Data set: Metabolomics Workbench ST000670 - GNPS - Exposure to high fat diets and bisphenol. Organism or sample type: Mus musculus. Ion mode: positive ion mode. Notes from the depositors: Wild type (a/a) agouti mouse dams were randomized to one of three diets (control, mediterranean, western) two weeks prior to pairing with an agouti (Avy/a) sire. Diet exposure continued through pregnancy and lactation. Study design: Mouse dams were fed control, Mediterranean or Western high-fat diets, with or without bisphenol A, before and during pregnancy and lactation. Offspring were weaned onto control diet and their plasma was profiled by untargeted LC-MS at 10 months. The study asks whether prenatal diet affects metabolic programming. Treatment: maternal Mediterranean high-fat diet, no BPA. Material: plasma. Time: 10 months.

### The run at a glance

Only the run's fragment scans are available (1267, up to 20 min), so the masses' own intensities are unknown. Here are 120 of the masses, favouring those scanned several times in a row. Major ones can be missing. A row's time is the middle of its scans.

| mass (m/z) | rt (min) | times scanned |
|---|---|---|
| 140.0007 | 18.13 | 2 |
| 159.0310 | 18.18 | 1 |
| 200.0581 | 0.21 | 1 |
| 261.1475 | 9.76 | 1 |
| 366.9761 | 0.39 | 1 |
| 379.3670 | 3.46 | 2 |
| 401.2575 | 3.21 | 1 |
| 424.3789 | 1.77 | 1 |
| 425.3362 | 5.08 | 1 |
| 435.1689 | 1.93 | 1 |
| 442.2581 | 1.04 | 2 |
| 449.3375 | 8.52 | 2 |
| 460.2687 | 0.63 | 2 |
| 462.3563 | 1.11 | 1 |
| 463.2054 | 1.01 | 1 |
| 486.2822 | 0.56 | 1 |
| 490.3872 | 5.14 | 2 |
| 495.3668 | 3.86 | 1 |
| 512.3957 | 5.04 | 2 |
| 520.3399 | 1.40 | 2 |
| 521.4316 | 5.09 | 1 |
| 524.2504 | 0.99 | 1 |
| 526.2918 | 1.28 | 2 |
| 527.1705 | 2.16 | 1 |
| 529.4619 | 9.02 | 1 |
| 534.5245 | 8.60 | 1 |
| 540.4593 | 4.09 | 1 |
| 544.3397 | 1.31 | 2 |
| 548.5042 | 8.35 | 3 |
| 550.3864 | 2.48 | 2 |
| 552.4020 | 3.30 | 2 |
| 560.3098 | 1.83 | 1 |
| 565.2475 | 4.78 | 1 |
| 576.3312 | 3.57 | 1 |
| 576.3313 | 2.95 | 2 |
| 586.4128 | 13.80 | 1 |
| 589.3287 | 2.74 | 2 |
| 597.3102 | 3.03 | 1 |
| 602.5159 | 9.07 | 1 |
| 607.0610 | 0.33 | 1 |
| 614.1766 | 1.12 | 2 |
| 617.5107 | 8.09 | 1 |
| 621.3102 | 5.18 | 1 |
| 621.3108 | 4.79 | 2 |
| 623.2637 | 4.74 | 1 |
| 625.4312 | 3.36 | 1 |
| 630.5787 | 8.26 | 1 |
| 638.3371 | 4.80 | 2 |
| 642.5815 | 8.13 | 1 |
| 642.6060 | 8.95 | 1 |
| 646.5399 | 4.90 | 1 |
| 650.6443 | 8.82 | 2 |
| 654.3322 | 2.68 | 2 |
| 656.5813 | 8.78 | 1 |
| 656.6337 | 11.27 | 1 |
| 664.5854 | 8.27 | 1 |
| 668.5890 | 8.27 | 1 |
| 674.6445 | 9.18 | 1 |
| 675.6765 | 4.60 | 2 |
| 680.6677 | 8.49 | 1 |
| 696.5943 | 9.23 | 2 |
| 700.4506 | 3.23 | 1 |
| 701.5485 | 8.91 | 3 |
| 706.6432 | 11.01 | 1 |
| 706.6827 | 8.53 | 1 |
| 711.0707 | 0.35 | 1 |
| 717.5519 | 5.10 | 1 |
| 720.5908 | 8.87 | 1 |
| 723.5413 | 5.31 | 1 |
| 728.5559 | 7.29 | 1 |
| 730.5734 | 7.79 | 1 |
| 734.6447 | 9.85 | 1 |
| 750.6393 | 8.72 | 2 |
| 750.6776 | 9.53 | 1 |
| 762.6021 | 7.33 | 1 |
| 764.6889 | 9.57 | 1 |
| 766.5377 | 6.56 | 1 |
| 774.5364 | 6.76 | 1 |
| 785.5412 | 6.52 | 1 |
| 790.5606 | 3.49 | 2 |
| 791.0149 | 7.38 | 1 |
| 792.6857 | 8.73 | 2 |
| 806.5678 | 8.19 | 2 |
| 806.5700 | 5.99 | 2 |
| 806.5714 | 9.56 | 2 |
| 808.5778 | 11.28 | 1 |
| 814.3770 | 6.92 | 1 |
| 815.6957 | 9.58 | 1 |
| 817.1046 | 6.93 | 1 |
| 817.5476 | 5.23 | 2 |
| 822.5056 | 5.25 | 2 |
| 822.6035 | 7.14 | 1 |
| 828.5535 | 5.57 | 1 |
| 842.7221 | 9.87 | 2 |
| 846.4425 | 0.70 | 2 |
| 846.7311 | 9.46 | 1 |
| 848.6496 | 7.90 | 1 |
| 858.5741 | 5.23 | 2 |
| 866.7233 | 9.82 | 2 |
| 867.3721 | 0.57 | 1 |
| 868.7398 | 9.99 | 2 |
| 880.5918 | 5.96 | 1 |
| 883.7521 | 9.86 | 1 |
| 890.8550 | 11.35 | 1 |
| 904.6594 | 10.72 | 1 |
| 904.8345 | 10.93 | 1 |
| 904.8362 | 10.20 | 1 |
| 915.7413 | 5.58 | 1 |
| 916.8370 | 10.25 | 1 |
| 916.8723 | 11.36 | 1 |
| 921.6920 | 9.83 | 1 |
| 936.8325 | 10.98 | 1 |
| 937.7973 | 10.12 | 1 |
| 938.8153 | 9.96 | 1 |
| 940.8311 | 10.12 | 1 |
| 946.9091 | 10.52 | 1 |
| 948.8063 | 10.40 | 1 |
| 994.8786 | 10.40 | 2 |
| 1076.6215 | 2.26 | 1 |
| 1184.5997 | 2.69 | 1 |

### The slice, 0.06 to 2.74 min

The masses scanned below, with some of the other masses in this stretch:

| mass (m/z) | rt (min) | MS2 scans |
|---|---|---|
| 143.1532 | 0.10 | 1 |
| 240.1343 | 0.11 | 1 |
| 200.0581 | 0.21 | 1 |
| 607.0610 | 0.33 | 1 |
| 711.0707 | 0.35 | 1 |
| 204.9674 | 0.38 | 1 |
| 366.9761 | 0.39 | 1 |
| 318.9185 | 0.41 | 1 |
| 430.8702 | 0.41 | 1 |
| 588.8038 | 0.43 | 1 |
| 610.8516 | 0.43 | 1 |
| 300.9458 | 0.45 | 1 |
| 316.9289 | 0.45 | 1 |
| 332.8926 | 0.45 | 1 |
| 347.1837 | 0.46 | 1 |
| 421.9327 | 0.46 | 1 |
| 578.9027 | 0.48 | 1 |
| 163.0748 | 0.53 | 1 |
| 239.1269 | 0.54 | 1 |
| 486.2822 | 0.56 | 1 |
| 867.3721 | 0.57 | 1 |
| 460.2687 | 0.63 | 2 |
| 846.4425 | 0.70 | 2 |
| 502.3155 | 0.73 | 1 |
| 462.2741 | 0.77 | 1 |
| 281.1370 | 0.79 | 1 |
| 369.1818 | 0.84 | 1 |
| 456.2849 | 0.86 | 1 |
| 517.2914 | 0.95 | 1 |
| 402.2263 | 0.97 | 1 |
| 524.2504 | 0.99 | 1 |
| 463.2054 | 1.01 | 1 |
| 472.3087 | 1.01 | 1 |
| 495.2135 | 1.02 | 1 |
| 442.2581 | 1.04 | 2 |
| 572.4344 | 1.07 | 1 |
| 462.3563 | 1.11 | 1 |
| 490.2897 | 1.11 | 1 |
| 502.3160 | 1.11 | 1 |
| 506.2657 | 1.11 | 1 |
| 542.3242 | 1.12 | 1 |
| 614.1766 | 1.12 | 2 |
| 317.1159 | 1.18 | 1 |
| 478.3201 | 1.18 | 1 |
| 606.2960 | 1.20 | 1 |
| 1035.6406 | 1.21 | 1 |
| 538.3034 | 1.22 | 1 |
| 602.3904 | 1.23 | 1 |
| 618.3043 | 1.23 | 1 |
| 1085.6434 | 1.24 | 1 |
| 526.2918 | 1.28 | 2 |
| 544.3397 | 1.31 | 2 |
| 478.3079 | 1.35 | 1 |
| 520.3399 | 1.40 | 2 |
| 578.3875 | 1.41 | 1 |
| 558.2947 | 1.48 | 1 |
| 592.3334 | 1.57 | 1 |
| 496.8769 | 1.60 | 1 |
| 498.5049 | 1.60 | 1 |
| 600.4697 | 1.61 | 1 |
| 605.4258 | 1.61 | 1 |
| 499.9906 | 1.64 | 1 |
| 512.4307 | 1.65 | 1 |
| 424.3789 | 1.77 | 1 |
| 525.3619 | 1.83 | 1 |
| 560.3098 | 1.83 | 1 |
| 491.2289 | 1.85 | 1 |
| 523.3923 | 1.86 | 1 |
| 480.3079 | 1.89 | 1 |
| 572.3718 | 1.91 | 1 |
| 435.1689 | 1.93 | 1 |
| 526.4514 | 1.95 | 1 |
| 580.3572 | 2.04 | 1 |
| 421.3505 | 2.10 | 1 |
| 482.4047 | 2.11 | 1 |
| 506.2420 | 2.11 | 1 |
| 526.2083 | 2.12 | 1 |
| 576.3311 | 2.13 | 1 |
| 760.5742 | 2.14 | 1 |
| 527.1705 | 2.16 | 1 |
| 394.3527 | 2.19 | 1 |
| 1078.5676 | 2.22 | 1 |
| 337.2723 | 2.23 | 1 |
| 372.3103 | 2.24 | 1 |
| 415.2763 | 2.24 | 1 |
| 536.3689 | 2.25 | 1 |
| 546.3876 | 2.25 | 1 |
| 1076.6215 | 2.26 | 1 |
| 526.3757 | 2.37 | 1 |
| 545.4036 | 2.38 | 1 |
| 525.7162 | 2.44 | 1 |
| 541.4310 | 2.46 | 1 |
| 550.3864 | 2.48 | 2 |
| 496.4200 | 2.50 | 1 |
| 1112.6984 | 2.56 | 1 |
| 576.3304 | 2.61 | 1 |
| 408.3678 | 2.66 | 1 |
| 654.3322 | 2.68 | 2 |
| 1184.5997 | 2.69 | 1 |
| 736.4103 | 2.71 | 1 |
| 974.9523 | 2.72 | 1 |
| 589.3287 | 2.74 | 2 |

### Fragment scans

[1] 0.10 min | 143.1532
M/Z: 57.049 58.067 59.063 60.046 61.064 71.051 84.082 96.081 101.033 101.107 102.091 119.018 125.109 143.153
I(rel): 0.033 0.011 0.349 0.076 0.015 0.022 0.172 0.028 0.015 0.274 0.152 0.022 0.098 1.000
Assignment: Ion C8H19N2+, likely [M+H]+ of C8H18N2; structure open.

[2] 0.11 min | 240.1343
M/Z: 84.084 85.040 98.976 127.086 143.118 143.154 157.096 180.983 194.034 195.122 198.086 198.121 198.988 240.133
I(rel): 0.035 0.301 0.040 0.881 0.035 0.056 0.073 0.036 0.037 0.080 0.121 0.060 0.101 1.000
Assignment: By mass alone: 85.040 C3H5N2O+. Ranked ion formulas (unconfirmed): C11H18N3O3+ 0.17.

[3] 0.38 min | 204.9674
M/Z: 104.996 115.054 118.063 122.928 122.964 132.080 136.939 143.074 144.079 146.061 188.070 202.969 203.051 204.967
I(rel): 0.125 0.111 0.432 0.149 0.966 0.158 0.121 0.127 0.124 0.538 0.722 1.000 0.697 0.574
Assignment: Not annotated.

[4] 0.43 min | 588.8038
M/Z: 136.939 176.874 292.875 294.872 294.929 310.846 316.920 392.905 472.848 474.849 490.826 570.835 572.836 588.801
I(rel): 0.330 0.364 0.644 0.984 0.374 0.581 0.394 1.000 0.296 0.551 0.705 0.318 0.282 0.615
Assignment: Likely inorganic or metal-containing ion. Estimated probability 0.80.

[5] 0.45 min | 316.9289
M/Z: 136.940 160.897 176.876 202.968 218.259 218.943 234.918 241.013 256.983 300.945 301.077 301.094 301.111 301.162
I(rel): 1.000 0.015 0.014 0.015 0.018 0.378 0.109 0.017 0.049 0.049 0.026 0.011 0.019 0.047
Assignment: Likely inorganic or metal-containing ion. Estimated probability 0.80.

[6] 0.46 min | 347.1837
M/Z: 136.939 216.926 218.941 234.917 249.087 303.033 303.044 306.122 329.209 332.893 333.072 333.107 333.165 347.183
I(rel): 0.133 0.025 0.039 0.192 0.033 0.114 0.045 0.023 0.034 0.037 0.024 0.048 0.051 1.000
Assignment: Ion formula probably C20H27O5+. May be an in-source fragment.

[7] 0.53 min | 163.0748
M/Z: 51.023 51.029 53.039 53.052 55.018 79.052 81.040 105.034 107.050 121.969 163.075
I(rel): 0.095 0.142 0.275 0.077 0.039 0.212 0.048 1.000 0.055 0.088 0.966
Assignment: Ranked ion formulas (unconfirmed): C10H11O2+ 0.80. If C10H11O2+: fragment formulas: 107.050 C7H7O+, 105.034 C7H5O+, 53.039 C4H5+, 51.023 C4H3+.

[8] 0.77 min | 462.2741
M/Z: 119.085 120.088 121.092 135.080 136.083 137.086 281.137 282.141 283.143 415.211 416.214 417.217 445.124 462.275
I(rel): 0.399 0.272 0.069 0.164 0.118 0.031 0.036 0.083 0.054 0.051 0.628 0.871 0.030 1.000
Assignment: Losses from the precursor: C2H7N to 417.217. By mass alone: 119.085 C9H11+.

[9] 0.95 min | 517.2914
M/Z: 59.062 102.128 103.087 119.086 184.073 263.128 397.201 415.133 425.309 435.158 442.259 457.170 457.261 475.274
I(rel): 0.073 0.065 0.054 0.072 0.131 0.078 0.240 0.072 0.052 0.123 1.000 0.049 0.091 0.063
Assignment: Losses from the precursor: C2H5NO2 to 442.259. By mass alone: 119.086 C9H11+, 103.087 C4H11N2O+, 102.128 C6H16N+.

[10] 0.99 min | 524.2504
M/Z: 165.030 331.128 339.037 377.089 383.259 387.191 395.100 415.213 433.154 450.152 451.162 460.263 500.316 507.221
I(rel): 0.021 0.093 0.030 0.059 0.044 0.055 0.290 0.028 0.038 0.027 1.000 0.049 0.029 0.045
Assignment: Not annotated.

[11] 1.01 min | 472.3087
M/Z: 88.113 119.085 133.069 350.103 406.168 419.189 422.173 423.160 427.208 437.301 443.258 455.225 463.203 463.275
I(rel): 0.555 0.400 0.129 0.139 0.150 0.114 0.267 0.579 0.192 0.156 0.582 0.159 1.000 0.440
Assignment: By mass alone: 119.085 C9H11+.

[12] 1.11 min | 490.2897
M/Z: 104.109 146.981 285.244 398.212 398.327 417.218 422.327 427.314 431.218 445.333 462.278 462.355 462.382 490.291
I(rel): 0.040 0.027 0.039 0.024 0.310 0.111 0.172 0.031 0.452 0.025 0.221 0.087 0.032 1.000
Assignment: Probably LPC 14:0, C22H46NO7P, as [M+Na]+. Estimated probability 0.87.
Assigned peaks:
146.981 C2H5NaO4P+
285.244 C17H33O3+
398.327 C21H45NNaO4+ (loss of CHO3P)
431.218 C19H37NaO7P+ (loss of C3H9N)
490.291 C22H46NNaO7P+ precursor

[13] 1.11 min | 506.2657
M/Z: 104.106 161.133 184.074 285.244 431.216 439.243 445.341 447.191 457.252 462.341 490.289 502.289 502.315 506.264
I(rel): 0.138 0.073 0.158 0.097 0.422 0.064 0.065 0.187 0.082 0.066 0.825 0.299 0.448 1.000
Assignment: Appears at about the same time as scan 12, and together they fit one molecule, C22H46NO7P, as [M+Na]+ there and [M+K]+ here. Going by this scan only: Losses from the precursor: C3H9N to 447.191. By mass alone: 161.133 C12H17+.

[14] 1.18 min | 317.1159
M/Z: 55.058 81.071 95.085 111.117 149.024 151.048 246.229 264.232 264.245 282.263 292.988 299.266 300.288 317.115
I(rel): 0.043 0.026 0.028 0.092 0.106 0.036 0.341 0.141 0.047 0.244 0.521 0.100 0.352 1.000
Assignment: By mass alone: 111.117 C8H15+, 95.085 C7H11+, 81.071 C6H9+.

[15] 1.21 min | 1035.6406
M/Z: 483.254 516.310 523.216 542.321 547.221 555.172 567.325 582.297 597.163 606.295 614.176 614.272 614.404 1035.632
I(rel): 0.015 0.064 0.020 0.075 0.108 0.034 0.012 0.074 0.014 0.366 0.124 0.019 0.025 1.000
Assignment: Ion formula probably C52H97N2O14P2+. This ion alone may not settle the call. Estimated probability 0.56.
Assigned peaks:
582.297 C26H50NO9P2+
606.295 C28H50NO9P2+
614.176 C23H38NO14P2+
1035.632 C52H97N2O14P2+ precursor

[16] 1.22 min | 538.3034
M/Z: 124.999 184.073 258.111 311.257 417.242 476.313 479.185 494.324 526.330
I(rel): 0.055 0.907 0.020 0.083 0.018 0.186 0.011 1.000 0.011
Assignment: Ranked ion formulas (unconfirmed): C25H50NO7P2+ 0.16.

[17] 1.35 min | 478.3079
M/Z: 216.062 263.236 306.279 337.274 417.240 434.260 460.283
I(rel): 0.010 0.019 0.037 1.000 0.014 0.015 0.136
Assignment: Ranked ion formulas (unconfirmed): C27H45NO4P+ 0.13.

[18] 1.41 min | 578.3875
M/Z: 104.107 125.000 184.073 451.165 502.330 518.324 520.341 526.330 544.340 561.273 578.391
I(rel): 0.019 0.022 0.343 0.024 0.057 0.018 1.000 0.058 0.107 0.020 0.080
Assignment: Ranked ion formulas (unconfirmed): C36H52NO5+ 0.12.

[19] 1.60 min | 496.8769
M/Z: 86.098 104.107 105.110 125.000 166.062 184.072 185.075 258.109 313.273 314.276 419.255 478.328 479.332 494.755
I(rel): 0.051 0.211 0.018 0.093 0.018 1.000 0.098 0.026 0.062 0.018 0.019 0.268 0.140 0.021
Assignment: By mass alone: 104.107 C5H14NO+, 86.098 C5H12N+.

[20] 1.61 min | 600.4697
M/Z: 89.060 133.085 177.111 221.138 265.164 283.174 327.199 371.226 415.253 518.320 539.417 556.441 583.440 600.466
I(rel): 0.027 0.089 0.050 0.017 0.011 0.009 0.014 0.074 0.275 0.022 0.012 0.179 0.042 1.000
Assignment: Likely Polidocanol, CCCCCCCCCCCCOCCOCCOCCOCCOCCOCCOCCOCCOCCO or a close isomer (C30H62O10, [M+NH4]+). Estimated probability 0.84. Likely class: Organooxygen compounds.
Assigned peaks:
89.060 C4H9O2+
133.085 C6H13O3+
221.138 C10H21O5+
371.226 C16H35O9+
415.253 C18H39O10+
539.417 C28H59O9+ (loss of C2H7NO)
583.440 C30H63O10+ (loss of NH3)
600.466 C30H66NO10+ precursor

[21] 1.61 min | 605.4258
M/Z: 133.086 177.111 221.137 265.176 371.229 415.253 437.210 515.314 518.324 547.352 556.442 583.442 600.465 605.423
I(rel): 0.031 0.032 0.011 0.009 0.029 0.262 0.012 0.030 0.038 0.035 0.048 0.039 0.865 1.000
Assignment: Elutes with scan 20, and together they fit one molecule, C30H62O10, as [M+NH4]+ there and [M+Na]+ here. The ion is then C30H62NaO10+.

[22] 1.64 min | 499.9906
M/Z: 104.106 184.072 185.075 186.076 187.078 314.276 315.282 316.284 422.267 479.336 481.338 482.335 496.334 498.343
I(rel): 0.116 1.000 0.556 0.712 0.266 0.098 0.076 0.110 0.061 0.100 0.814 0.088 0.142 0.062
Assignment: By mass alone: 104.106 C5H14NO+.

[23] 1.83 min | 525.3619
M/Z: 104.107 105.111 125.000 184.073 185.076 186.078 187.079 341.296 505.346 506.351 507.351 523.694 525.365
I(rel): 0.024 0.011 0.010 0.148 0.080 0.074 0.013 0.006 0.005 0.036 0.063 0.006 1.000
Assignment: Losses from the precursor: H2O to 507.351. By mass alone: 104.107 C5H14NO+.

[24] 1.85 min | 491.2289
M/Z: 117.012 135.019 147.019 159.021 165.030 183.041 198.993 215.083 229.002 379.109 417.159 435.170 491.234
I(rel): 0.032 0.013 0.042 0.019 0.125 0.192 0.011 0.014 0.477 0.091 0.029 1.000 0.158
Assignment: Ion formula probably C23H41O7P2+. Estimated probability 0.59. Likely class: Benzene and substituted derivatives.
Assigned peaks:
147.019 C5H8O3P+
165.030 C5H10O4P+
229.002 C5H11O6P2+
379.109 C15H25O7P2+
435.170 C19H33O7P2+ (loss of C4H8)
491.234 C23H41O7P2+ precursor

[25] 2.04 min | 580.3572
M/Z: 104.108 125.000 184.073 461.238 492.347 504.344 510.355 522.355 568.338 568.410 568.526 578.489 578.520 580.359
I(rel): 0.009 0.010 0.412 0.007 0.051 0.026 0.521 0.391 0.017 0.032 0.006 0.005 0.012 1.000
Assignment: Ranked ion formulas (unconfirmed): C28H55NO9P+ 0.10.

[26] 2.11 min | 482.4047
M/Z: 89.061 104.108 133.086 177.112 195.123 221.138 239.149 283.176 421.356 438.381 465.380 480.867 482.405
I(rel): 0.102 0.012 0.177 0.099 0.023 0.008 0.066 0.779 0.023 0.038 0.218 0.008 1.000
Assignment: Ion C25H56NO7+, likely [M+NH4]+ of C25H52O7; structure open. Estimated probability 0.94.
Assigned peaks:
239.149 C10H23O6+
283.176 C12H27O7+
465.380 C25H53O7+ (loss of NH3)
482.405 C25H56NO7+ precursor
Structure candidates for C25H52O7 [M+NH4]+, most likely first:
22% CCCCCCCCCCCCCOCCOCCOCCOCCOCCOCCO
10% CCCCCCCCCCCC(C)OCCOCCOCCOCCOCCOCCO (in silico)
68% other

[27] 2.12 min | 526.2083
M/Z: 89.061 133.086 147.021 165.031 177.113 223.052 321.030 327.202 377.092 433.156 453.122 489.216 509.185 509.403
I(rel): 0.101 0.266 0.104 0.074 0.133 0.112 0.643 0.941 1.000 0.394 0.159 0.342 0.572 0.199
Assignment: By mass alone: 89.061 C4H9O2+. Ranked ion formulas (unconfirmed): C23H37NNaO9S+ 0.11.

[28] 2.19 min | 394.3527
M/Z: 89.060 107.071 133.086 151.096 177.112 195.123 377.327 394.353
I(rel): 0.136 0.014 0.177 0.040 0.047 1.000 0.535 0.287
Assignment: Ion C21H48NO5+, likely [M+NH4]+ of C21H44O5; structure open. Estimated probability 0.95. Likely class: Organooxygen compounds.
Assigned peaks:
151.096 C6H15O4+
195.123 C8H19O5+
377.327 C21H45O5+ (loss of NH3)
394.353 C21H48NO5+ precursor
Structure candidates for C21H44O5 [M+NH4]+, most likely first:
26% 2-[2-[2-(2-tridecoxyethoxy)ethoxy]ethoxy]ethanol, CCCCCCCCCCCCCOCCOCCOCCOCCO
3% 2-[2-[2-[2-(11-methyldodecoxy)ethoxy]ethoxy]ethoxy]ethanol, CC(C)CCCCCCCCCCOCCOCCOCCOCCO
71% other

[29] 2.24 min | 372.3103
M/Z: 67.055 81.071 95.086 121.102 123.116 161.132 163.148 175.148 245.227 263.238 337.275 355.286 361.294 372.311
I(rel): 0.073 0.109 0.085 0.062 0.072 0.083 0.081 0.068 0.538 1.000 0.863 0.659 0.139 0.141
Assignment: Composition C21H42NO4+; not identified further. Estimated probability 1.00. Likely class: Fatty Acyls.
Assigned peaks:
67.055 C5H7+
95.086 C7H11+
121.102 C9H13+
123.116 C9H15+
161.132 C12H17+
163.148 C12H19+
175.148 C13H19+
245.227 C18H29+
263.238 C18H31O+
337.275 C21H37O3+ (loss of H2O + NH3)
355.286 C21H39O4+ (loss of NH3)
372.311 C21H42NO4+ precursor

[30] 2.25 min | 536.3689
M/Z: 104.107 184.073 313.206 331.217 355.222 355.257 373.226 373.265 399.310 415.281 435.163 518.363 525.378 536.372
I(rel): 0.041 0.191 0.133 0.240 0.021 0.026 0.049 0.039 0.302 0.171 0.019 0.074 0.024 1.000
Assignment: Lipid: LPC 19:1 (C27H54NO7P, [M+H]+). Double-bond position and branching are not determined.
Assigned peaks:
104.107 C5H14NO+
184.073 C5H15NO4P+
355.222 C16H36O6P+
415.281 C19H44O7P+
518.363 C27H53NO6P+ (loss of H2O)
536.372 C27H55NO7P+ precursor

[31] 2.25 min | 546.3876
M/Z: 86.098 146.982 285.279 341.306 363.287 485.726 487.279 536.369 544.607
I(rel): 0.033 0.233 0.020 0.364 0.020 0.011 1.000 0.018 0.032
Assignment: Ion formula probably C27H58NNaO6P+.

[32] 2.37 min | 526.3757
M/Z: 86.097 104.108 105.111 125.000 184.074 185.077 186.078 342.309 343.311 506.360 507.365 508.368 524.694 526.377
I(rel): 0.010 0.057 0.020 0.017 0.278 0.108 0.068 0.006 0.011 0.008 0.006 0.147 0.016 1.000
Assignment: Losses from the precursor: H2O to 508.368. By mass alone: 104.108 C5H14NO+.

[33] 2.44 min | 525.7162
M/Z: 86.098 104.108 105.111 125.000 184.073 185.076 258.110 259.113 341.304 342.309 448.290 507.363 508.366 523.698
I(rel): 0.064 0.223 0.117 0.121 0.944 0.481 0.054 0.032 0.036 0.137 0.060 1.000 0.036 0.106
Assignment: By mass alone: 104.108 C5H14NO+, 86.098 C5H12N+.

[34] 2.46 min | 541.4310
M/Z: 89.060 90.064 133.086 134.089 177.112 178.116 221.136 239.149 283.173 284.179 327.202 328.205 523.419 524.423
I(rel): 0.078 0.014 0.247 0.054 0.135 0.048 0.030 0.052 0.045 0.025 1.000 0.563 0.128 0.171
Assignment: Losses from the precursor: H2O to 523.419. By mass alone: 89.060 C4H9O2+.

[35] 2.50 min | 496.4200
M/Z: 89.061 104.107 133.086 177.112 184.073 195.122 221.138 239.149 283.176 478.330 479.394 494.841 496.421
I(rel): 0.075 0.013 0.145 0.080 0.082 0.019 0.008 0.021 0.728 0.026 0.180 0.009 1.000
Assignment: Ion C26H58NO7+, likely [M+NH4]+ of C26H54O7; structure open. Estimated probability 0.97. Likely class: Organooxygen compounds.
Assigned peaks:
283.176 C12H27O7+
479.394 C26H55O7+ (loss of NH3)
496.421 C26H58NO7+ precursor
Structure candidates for C26H54O7 [M+NH4]+, most likely first:
48% 3,6,9,12,15,18-Hexaoxadotriacontan-1-ol, CCCCCCCCCCCCCCOCCOCCOCCOCCOCCOCCO
5% CCCCCCCCCCCCC(C)OCCOCCOCCOCCOCCOCCO (in silico)
47% other

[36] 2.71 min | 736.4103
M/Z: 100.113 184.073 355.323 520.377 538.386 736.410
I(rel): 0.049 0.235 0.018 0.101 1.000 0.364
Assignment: Ranked ion formulas (unconfirmed): C35H62NO15+ 0.24.

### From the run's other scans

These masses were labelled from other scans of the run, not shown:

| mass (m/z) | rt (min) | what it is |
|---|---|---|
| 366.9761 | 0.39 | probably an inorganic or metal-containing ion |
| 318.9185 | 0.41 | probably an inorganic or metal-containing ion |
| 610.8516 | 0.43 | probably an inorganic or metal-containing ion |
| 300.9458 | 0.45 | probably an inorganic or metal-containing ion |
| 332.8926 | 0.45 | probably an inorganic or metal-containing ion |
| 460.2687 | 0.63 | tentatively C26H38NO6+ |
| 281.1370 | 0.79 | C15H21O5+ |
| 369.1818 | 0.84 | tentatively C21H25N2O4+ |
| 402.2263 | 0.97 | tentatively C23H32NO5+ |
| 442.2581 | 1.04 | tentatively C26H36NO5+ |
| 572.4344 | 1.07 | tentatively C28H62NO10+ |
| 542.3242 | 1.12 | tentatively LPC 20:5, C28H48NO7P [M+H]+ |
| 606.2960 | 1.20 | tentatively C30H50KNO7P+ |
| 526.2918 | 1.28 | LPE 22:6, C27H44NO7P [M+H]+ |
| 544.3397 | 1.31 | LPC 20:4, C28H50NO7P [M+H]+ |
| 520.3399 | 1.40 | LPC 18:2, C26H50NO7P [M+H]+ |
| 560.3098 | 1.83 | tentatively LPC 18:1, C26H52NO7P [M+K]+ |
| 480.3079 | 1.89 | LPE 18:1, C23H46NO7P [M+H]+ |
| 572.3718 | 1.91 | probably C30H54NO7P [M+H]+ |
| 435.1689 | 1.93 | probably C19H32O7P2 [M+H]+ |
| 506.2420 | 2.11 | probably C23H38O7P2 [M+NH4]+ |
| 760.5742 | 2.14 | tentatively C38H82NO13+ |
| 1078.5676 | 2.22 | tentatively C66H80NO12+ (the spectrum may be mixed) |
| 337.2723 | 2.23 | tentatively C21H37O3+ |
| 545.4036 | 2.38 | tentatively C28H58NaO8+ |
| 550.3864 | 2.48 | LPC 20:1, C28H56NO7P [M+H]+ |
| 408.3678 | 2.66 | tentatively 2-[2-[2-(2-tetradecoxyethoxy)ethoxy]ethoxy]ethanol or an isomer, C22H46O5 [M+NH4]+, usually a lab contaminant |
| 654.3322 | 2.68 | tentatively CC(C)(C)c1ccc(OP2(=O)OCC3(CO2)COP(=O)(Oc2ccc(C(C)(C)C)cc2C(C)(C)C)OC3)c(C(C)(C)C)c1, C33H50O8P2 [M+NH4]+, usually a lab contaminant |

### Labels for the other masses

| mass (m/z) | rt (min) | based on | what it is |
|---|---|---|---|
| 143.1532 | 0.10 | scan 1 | probably C8H18N2 [M+H]+ |
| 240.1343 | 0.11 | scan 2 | unassigned |
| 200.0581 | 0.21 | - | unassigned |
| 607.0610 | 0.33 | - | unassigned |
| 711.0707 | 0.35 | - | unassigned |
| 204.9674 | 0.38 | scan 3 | unassigned |
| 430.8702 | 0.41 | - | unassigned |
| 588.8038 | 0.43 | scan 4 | probably an inorganic or metal-containing ion |
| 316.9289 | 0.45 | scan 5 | probably an inorganic or metal-containing ion |
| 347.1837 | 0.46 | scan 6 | tentatively C20H27O5+ |
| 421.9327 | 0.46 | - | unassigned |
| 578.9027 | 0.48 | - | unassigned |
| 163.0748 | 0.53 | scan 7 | unassigned |
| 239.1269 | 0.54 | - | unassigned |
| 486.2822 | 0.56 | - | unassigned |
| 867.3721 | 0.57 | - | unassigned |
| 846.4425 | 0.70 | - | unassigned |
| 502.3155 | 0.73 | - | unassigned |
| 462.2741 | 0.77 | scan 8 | unassigned |
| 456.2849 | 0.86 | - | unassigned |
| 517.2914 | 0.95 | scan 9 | unassigned |
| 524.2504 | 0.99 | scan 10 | unassigned |
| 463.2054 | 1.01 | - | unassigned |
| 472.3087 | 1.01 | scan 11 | unassigned |
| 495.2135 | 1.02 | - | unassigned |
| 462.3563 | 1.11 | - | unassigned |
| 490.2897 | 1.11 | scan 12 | likely LPC 14:0, C22H46NO7P [M+Na]+ |
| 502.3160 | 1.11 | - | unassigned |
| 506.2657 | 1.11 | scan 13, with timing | probably [M+K]+ of the molecule that gives 490.2897 (likely LPC 14:0) |
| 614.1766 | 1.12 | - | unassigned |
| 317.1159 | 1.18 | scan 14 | unassigned |
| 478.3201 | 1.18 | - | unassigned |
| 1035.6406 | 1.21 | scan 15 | tentatively C52H97N2O14P2+ |
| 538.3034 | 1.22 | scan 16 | unassigned |
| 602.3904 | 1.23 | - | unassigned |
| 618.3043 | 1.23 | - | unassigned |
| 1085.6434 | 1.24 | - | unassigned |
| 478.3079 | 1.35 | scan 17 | unassigned |
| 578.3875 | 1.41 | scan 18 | unassigned |
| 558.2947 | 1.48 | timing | probably [M+K]+ of the molecule that gives 520.3399 (LPC 18:2) |
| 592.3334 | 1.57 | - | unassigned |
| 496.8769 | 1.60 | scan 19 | unassigned |
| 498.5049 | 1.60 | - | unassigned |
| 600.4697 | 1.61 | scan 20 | likely Polidocanol or an isomer, C30H62O10 [M+NH4]+, usually a lab contaminant |
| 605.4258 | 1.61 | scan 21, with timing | probably [M+Na]+ of the molecule that gives 600.4697 (likely Polidocanol or an isomer), usually a lab contaminant |
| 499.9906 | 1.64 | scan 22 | unassigned |
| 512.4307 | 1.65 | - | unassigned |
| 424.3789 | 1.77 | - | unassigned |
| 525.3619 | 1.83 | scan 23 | unassigned |
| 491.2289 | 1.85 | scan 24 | tentatively C23H41O7P2+ |
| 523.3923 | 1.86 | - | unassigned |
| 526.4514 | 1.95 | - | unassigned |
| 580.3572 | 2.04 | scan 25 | unassigned |
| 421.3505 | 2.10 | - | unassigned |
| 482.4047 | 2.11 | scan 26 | probably C25H52O7 [M+NH4]+ |
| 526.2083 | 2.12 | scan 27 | unassigned |
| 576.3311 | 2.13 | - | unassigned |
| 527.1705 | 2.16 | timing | probably [M+K]+ of the molecule that gives 506.2420 (C23H38O7P2) |
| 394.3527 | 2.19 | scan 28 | probably C21H44O5 [M+NH4]+ |
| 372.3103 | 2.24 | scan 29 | C21H42NO4+ |
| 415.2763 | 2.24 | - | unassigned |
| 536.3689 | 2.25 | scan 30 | LPC 19:1, C27H54NO7P [M+H]+ |
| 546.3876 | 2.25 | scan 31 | tentatively C27H58NNaO6P+ |
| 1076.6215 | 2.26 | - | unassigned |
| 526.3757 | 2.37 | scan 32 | unassigned |
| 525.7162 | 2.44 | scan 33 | unassigned |
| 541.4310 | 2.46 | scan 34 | unassigned |
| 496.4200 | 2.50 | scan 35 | probably C26H54O7 [M+NH4]+, in a PEG-type series, so probably a contaminant |
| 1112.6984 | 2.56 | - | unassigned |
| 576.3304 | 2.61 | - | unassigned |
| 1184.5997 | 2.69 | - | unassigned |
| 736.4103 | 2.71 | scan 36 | unassigned |
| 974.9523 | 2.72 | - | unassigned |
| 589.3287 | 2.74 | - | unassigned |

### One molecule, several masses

- At 1.11 min, 2 masses probably come from one molecule, likely LPC 14:0 (C22H46NO7P): 490.2897 [M+Na]+ and 506.2657 [M+K]+.
- At 1.40 min, 2 masses probably come from one molecule, LPC 18:2 (C26H50NO7P): 520.3399 [M+H]+ and 558.2947 [M+K]+.
- At 1.61 min, 2 masses probably come from one molecule, likely Polidocanol or an isomer (C30H62O10), usually a lab contaminant: 600.4697 [M+NH4]+ and 605.4258 [M+Na]+.
- At 2.11 min, 2 masses probably come from one molecule, C23H38O7P2: 506.2420 [M+NH4]+ and 527.1705 [M+K]+.